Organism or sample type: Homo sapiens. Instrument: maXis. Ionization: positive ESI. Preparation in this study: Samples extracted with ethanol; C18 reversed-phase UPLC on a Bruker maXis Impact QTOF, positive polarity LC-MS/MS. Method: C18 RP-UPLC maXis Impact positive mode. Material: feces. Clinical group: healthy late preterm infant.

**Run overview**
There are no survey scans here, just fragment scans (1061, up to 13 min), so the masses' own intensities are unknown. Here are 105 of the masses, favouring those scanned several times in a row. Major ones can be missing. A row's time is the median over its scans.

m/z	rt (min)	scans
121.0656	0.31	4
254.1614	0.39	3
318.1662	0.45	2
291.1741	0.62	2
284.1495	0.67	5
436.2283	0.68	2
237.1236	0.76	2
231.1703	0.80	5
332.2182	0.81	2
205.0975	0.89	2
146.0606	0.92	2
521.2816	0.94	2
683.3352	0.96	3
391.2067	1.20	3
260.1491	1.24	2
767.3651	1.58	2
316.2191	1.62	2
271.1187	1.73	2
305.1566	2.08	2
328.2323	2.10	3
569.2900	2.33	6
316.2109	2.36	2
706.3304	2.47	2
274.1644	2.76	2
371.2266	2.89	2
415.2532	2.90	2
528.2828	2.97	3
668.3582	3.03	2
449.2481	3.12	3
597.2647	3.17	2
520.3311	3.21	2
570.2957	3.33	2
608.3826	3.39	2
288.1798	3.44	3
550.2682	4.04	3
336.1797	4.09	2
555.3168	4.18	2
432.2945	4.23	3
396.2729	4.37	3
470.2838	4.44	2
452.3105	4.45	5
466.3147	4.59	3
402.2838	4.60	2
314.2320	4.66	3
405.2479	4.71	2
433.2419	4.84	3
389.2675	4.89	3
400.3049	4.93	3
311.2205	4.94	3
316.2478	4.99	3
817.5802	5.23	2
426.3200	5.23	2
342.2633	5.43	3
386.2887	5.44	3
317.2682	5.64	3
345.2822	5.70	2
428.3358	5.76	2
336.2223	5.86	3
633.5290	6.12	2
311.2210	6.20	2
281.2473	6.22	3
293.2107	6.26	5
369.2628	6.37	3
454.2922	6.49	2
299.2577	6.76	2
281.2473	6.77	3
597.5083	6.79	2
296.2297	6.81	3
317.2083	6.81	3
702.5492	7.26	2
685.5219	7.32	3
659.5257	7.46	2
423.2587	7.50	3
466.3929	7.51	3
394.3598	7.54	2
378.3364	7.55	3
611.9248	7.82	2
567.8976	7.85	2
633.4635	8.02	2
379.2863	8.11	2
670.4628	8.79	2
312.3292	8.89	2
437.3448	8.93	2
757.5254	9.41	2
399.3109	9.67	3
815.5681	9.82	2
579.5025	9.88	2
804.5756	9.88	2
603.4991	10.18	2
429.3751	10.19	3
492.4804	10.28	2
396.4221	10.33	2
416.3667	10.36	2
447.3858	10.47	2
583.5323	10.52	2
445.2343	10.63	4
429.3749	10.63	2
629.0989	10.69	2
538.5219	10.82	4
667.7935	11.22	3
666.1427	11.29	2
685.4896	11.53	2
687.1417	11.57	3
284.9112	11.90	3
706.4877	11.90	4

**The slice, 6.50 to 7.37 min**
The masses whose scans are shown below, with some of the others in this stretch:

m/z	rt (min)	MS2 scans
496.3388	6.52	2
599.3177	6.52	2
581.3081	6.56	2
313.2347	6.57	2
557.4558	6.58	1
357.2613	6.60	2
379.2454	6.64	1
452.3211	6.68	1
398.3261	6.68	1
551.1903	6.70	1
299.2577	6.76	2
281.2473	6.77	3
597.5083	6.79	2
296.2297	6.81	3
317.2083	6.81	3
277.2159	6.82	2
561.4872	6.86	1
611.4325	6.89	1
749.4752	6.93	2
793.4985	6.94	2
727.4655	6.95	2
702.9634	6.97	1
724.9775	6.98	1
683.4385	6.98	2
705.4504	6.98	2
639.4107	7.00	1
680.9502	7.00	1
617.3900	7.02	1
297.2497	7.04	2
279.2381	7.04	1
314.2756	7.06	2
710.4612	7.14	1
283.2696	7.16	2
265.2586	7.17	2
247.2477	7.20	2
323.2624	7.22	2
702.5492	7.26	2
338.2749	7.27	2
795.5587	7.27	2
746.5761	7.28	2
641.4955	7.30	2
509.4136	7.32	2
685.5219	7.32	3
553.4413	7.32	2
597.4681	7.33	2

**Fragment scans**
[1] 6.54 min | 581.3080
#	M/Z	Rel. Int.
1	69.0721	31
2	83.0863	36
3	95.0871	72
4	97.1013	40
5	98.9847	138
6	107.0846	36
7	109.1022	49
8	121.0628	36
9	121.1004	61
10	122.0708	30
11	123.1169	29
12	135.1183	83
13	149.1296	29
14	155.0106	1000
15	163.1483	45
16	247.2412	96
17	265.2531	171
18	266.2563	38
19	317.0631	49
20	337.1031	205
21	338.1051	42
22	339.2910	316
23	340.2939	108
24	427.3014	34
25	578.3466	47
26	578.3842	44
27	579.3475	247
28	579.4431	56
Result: Tentatively the lipid LPI 18:1 (C27H51O12P, [M+H-H2O]+). This scan alone may not settle the call.
Fragment ions:
  98.9847 = H4O4P+
  109.1022 = C8H13+
  121.1004 = C9H13+
  135.1183 = C10H15+
  155.0106 = C3H8O5P+
  163.1483 = C12H19+
  247.2412 = C18H31+
  265.2531 = C18H33O+
  339.2910 = C21H39O3+

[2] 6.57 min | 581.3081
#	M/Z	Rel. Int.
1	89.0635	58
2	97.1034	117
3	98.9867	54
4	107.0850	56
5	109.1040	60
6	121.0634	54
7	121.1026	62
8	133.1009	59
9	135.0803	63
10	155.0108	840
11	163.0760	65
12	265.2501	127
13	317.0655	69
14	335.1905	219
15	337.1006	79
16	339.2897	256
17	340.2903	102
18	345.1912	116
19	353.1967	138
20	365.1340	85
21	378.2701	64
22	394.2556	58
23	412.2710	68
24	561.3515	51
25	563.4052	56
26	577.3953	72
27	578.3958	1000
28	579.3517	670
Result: Tentative composition C27H50O11P+. This scan alone may not settle the call.

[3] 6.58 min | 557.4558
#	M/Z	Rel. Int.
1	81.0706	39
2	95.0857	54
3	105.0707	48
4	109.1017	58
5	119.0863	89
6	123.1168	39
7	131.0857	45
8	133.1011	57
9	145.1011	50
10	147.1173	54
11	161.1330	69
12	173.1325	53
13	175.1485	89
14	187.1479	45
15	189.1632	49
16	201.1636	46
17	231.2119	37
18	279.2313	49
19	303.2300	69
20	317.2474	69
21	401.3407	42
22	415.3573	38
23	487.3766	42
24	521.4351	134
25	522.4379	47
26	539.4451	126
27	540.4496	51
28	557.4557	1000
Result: Tentative composition C36H61O4+.
Fragment ions:
  81.0706 = C6H9+
  95.0857 = C7H11+
  105.0707 = C8H9+
  109.1017 = C8H13+
  119.0863 = C9H11+
  123.1168 = C9H15+
  131.0857 = C10H11+
  133.1011 = C10H13+
  145.1011 = C11H13+
  147.1173 = C11H15+
  161.1330 = C12H17+
  173.1325 = C13H17+
  175.1485 = C13H19+
  187.1479 = C14H19+
  189.1632 = C14H21+
  201.1636 = C15H21+
  231.2119 = C17H27+
  279.2313 = C18H31O2+
  317.2474 = C21H33O2+
  401.3407 = C27H45O2+
  415.3573 = C28H47O2+
  487.3766 = C31H51O4+ (C5H10 lost)
  521.4351 = C36H57O2+ (2 H2O lost)
  539.4451 = C36H59O3+ (H2O lost)
  557.4557 = C36H61O4+ precursor

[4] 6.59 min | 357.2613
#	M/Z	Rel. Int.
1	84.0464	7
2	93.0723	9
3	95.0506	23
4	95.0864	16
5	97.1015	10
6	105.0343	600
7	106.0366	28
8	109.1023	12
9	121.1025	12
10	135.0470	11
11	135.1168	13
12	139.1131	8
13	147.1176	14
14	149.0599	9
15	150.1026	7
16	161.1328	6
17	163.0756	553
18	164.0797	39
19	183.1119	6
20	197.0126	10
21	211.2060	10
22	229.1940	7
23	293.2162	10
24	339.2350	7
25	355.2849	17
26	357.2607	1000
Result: Formula candidates: C20H37O5+ 0.35.

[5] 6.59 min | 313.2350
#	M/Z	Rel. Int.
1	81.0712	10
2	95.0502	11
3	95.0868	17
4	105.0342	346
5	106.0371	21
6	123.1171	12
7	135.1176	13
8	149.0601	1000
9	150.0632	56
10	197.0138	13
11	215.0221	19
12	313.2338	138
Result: Formula candidates: C18H33O4+ 0.30.

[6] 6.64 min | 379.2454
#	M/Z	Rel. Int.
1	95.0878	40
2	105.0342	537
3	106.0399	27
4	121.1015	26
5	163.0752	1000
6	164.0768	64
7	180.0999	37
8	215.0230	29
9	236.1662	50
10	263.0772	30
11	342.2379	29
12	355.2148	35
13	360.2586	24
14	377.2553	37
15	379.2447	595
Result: Unknown.

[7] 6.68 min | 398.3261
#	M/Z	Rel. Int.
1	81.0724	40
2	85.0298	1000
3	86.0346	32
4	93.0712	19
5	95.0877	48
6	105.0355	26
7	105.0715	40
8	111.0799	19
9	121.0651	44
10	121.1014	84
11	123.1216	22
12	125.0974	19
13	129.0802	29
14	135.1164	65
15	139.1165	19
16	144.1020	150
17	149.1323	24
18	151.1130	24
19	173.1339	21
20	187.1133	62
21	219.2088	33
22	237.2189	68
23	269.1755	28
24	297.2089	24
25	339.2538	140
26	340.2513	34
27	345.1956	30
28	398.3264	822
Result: Lipid: CAR 16:1 (C23H43NO4, [M+H]+). The chain is known only by its carbons and double bonds.
Fragment ions:
  85.0298 = C4H5O2+
  121.0651 = C8H9O+
  121.1014 = C9H13+
  135.1164 = C10H15+
  144.1020 = C7H14NO2+
  187.1133 = C13H15O+
  339.2538 = C20H35O4+ (C3H9N lost)
  398.3264 = C23H44NO4+ precursor

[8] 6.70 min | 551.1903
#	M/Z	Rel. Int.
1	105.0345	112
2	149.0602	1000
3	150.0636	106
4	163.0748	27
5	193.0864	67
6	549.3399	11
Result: Ion formula C30H31O10+; adduct and structure open. Class: Benzene and substituted derivatives.
Fragment ions:
  105.0345 = C7H5O+
  149.0602 = C9H9O2+
  193.0864 = C11H13O3+

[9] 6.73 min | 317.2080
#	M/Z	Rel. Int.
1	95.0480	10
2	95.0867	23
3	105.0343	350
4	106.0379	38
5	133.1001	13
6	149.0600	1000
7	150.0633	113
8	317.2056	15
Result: C18H30NaO3+; most likely C18H30O3 as [M+Na]+. No structure assigned. This ion alone may not settle the call.
Fragment ions:
  105.0343 = C7H5O+
  149.0600 = C9H9O2+

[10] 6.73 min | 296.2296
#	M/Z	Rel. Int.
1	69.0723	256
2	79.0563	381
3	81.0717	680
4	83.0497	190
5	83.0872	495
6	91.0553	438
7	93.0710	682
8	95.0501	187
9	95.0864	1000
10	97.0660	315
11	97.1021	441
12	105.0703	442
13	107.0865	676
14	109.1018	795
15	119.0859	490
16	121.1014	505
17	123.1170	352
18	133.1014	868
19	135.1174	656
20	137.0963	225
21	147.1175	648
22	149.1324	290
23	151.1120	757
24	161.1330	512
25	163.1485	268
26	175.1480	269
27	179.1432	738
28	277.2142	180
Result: Tentatively the lipid FA 18:3;O (C18H30O3, [M+H]+). What was isolated is the M+1 isotope of that ion.

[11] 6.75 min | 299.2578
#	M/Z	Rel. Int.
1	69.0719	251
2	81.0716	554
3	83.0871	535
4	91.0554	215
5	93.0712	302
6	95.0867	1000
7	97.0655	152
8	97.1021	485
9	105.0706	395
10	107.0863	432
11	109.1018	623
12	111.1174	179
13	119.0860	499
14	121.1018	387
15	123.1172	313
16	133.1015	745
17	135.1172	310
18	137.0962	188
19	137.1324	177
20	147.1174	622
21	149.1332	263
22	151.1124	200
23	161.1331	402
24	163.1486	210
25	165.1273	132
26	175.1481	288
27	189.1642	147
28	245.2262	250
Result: Tentatively the lipid FA 18:1;O (C18H34O3, [M+H]+).
Fragment ions:
  91.0554 = C7H7+
  93.0712 = C7H9+
  95.0867 = C7H11+
  97.0655 = C6H9O+
  97.1021 = C7H13+
  105.0706 = C8H9+
  107.0863 = C8H11+
  109.1018 = C8H13+
  111.1174 = C8H15+
  119.0860 = C9H11+
  121.1018 = C9H13+
  123.1172 = C9H15+
  133.1015 = C10H13+
  135.1172 = C10H15+
  137.0962 = C9H13O+
  137.1324 = C10H17+
  147.1174 = C11H15+
  149.1332 = C11H17+
  151.1124 = C10H15O+
  161.1331 = C12H17+
  163.1486 = C12H19+
  245.2262 = C18H29+ (3 H2O lost)

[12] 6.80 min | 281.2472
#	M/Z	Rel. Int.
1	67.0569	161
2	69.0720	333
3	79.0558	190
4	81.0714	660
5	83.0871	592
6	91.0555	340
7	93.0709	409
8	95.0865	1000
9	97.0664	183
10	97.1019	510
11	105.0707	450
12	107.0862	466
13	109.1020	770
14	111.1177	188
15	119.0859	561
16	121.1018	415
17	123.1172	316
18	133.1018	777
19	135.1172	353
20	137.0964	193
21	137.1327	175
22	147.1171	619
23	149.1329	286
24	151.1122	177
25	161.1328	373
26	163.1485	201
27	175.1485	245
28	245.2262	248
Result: Comes out with scan 11, and the two masses fit one molecule, C18H34O3, as [M+H]+ there and [M+H-H2O]+ here. That would make the ion C18H33O2+.
Fragment ions:
  91.0555 = C7H7+
  93.0709 = C7H9+
  95.0865 = C7H11+
  97.1019 = C7H13+
  105.0707 = C8H9+
  107.0862 = C8H11+
  109.1020 = C8H13+
  111.1177 = C8H15+
  119.0859 = C9H11+
  121.1018 = C9H13+
  123.1172 = C9H15+
  133.1018 = C10H13+
  135.1172 = C10H15+
  137.0964 = C9H13O+
  137.1327 = C10H17+
  147.1171 = C11H15+
  149.1329 = C11H17+
  151.1122 = C10H15O+
  163.1485 = C12H19+
  245.2262 = C18H29+ (2 H2O lost)

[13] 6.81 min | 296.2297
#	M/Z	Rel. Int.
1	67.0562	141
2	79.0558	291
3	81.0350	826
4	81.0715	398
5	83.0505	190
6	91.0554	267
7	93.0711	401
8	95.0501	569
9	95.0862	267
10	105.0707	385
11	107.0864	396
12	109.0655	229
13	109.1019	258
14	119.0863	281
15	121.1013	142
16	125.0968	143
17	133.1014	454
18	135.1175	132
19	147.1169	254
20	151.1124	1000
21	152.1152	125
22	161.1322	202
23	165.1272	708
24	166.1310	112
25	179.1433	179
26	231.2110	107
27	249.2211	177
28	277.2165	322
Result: Tentatively the lipid FA 18:3;O (C18H30O3, [M+H]+). What was isolated is the M+1 isotope of that ion.

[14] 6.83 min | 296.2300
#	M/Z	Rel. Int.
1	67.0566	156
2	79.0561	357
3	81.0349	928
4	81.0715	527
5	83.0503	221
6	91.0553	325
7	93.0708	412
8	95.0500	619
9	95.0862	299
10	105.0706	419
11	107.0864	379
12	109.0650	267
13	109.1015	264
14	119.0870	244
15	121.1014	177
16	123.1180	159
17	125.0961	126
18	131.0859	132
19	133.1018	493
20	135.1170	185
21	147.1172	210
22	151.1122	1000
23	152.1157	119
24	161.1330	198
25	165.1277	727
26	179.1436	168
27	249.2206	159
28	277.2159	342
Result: Tentatively the lipid FA 18:3;O (C18H30O3, [M+H]+). What was isolated is the M+1 isotope of that ion.

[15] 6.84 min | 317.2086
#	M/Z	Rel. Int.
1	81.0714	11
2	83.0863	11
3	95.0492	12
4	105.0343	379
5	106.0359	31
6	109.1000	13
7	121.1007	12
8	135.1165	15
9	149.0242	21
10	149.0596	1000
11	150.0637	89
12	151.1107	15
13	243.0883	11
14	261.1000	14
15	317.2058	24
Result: Tentatively the lipid FA 18:3;O (C18H30O3, [M+Na]+). This ion alone may not settle the call.
Fragment ions:
  105.0343 = C7H5O+
  149.0596 = C9H9O2+

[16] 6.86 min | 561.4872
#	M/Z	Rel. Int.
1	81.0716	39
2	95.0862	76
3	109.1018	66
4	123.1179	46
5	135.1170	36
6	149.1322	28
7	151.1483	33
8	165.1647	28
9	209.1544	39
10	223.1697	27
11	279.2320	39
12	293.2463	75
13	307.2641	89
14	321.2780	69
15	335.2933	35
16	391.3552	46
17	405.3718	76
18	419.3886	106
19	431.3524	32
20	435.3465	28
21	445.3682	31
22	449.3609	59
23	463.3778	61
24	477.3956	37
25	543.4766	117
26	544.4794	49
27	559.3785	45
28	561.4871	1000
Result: Ion formula C36H65O4+; adduct and structure open. Class: Fatty Acyls.
Fragment ions:
  95.0862 = C7H11+
  109.1018 = C8H13+
  123.1179 = C9H15+
  135.1170 = C10H15+
  149.1322 = C11H17+
  151.1483 = C11H19+
  165.1647 = C12H21+
  209.1544 = C13H21O2+
  223.1697 = C14H23O2+
  279.2320 = C18H31O2+
  293.2463 = C19H33O2+
  307.2641 = C20H35O2+
  321.2780 = C21H37O2+
  335.2933 = C22H39O2+
  405.3718 = C27H49O2+
  419.3886 = C28H51O2+
  431.3524 = C28H47O3+
  435.3465 = C27H47O4+
  445.3682 = C29H49O3+
  449.3609 = C28H49O4+
  463.3778 = C29H51O4+ (C7H14 lost)
  477.3956 = C30H53O4+ (C6H12 lost)
  543.4766 = C36H63O3+ (H2O lost)
  561.4871 = C36H65O4+ precursor

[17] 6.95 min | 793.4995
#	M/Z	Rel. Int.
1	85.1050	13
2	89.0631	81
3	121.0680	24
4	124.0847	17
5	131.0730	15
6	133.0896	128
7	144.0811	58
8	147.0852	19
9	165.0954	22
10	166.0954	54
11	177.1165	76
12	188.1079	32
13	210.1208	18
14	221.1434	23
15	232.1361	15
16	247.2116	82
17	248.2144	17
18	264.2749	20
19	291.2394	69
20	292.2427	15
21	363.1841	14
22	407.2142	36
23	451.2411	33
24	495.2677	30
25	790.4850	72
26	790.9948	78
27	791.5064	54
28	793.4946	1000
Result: Low-mass fragments fit 144.0811 C10H10N+.

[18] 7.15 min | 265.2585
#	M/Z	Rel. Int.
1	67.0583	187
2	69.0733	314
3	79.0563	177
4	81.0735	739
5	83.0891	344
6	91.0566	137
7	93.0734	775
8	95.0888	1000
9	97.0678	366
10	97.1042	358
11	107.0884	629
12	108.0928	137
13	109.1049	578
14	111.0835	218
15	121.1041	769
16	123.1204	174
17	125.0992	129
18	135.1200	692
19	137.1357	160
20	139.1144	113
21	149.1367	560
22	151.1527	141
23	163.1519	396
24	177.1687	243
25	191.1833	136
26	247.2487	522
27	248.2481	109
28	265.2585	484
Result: Neutral losses: H2O to 247.2487.

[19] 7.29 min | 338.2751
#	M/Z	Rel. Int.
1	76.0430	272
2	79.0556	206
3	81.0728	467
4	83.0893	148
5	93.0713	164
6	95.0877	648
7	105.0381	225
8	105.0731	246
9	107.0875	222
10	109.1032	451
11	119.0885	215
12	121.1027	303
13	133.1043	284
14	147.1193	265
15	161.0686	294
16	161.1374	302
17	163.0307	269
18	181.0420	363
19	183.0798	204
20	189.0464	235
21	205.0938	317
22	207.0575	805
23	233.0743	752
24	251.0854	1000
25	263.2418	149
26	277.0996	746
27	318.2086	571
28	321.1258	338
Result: Low-mass fragments fit 121.1027 C9H13+, 93.0713 C7H9+, 79.0556 C6H7+.

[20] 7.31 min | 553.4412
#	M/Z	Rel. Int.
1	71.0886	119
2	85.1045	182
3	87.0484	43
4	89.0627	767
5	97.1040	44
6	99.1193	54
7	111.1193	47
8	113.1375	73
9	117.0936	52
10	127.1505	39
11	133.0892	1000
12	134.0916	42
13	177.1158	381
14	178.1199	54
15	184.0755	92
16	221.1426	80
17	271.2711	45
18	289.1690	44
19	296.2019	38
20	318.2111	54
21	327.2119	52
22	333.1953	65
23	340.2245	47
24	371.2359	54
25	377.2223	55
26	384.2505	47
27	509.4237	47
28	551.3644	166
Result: Tentative composition C28H61N2O8+. This ion alone may not settle the call.
Fragment ions:
  133.0892 = C9H11N+•
  177.1158 = C11H15NO+•
  184.0755 = C12H10NO+
  327.2119 = C13H31N2O7+

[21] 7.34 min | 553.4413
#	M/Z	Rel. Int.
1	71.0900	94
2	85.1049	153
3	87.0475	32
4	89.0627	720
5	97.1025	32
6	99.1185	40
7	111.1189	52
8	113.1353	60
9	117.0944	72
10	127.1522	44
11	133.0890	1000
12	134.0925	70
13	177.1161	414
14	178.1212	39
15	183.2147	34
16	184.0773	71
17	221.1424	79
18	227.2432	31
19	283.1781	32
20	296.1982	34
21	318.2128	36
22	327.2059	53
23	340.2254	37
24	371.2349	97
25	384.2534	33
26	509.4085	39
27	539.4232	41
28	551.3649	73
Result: Tentative composition C28H61N2O8+. This ion alone may not settle the call.
Fragment ions:
  133.0890 = C9H11N+•
  177.1161 = C11H15NO+•
  184.0773 = C12H10NO+

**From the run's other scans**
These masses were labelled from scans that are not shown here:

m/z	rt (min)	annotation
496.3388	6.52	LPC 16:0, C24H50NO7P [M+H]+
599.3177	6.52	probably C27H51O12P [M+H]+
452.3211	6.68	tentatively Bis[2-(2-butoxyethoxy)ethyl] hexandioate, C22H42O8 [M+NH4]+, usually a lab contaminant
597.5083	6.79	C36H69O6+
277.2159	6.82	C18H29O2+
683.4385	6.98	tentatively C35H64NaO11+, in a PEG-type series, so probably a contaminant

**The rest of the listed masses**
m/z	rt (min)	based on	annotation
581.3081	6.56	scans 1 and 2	tentatively LPI 18:1, C27H51O12P [M+H-H2O]+
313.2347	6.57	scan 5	no label
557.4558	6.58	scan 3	tentatively C36H61O4+
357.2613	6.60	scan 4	no label
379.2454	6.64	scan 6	no label
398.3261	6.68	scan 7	CAR 16:1, C23H43NO4 [M+H]+
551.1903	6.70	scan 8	C30H31O10+
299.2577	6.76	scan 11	tentatively FA 18:1;O, C18H34O3 [M+H]+
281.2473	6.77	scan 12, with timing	probably [M+H-H2O]+ of the molecule that gives 299.2577 (tentatively FA 18:1;O)
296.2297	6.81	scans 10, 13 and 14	perhaps an isotope peak of C18H31O3+
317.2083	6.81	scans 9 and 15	tentatively FA 18:3;O, C18H30O3 [M+Na]+
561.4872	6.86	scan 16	C36H65O4+
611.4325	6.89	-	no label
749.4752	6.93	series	probably an ethoxylated polymer, in a series with steps of C2H4O
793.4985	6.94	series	probably an ethoxylated polymer, in a series with steps of C2H4O
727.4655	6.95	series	probably an ethoxylated polymer, in a series with steps of C2H4O
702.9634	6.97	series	probably an ethoxylated polymer, in a series with steps of C2H4O
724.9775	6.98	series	probably an ethoxylated polymer, in a series with steps of C2H4O
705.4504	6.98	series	probably an ethoxylated polymer, in a series with steps of C2H4O
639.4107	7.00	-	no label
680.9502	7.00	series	probably an ethoxylated polymer, in a series with steps of C2H4O
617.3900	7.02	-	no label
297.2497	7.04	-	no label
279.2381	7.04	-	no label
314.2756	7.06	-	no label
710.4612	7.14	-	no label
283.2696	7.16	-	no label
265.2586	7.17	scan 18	no label
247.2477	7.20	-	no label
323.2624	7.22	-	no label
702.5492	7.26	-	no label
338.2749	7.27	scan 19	no label
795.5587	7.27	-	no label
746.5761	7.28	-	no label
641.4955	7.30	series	probably an ethoxylated polymer, in a series with steps of C2H4O
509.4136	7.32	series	probably an ethoxylated polymer, in a series with steps of C2H4O
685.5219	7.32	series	probably an ethoxylated polymer, in a series with steps of C2H4O
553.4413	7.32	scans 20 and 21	tentatively C28H61N2O8+
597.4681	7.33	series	probably an ethoxylated polymer, in a series with steps of C2H4O

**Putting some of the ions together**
- At 6.76 min, 2 masses probably come from one molecule, tentatively FA 18:1;O (C18H34O3): 299.2577 [M+H]+ and 281.2473 [M+H-H2O]+.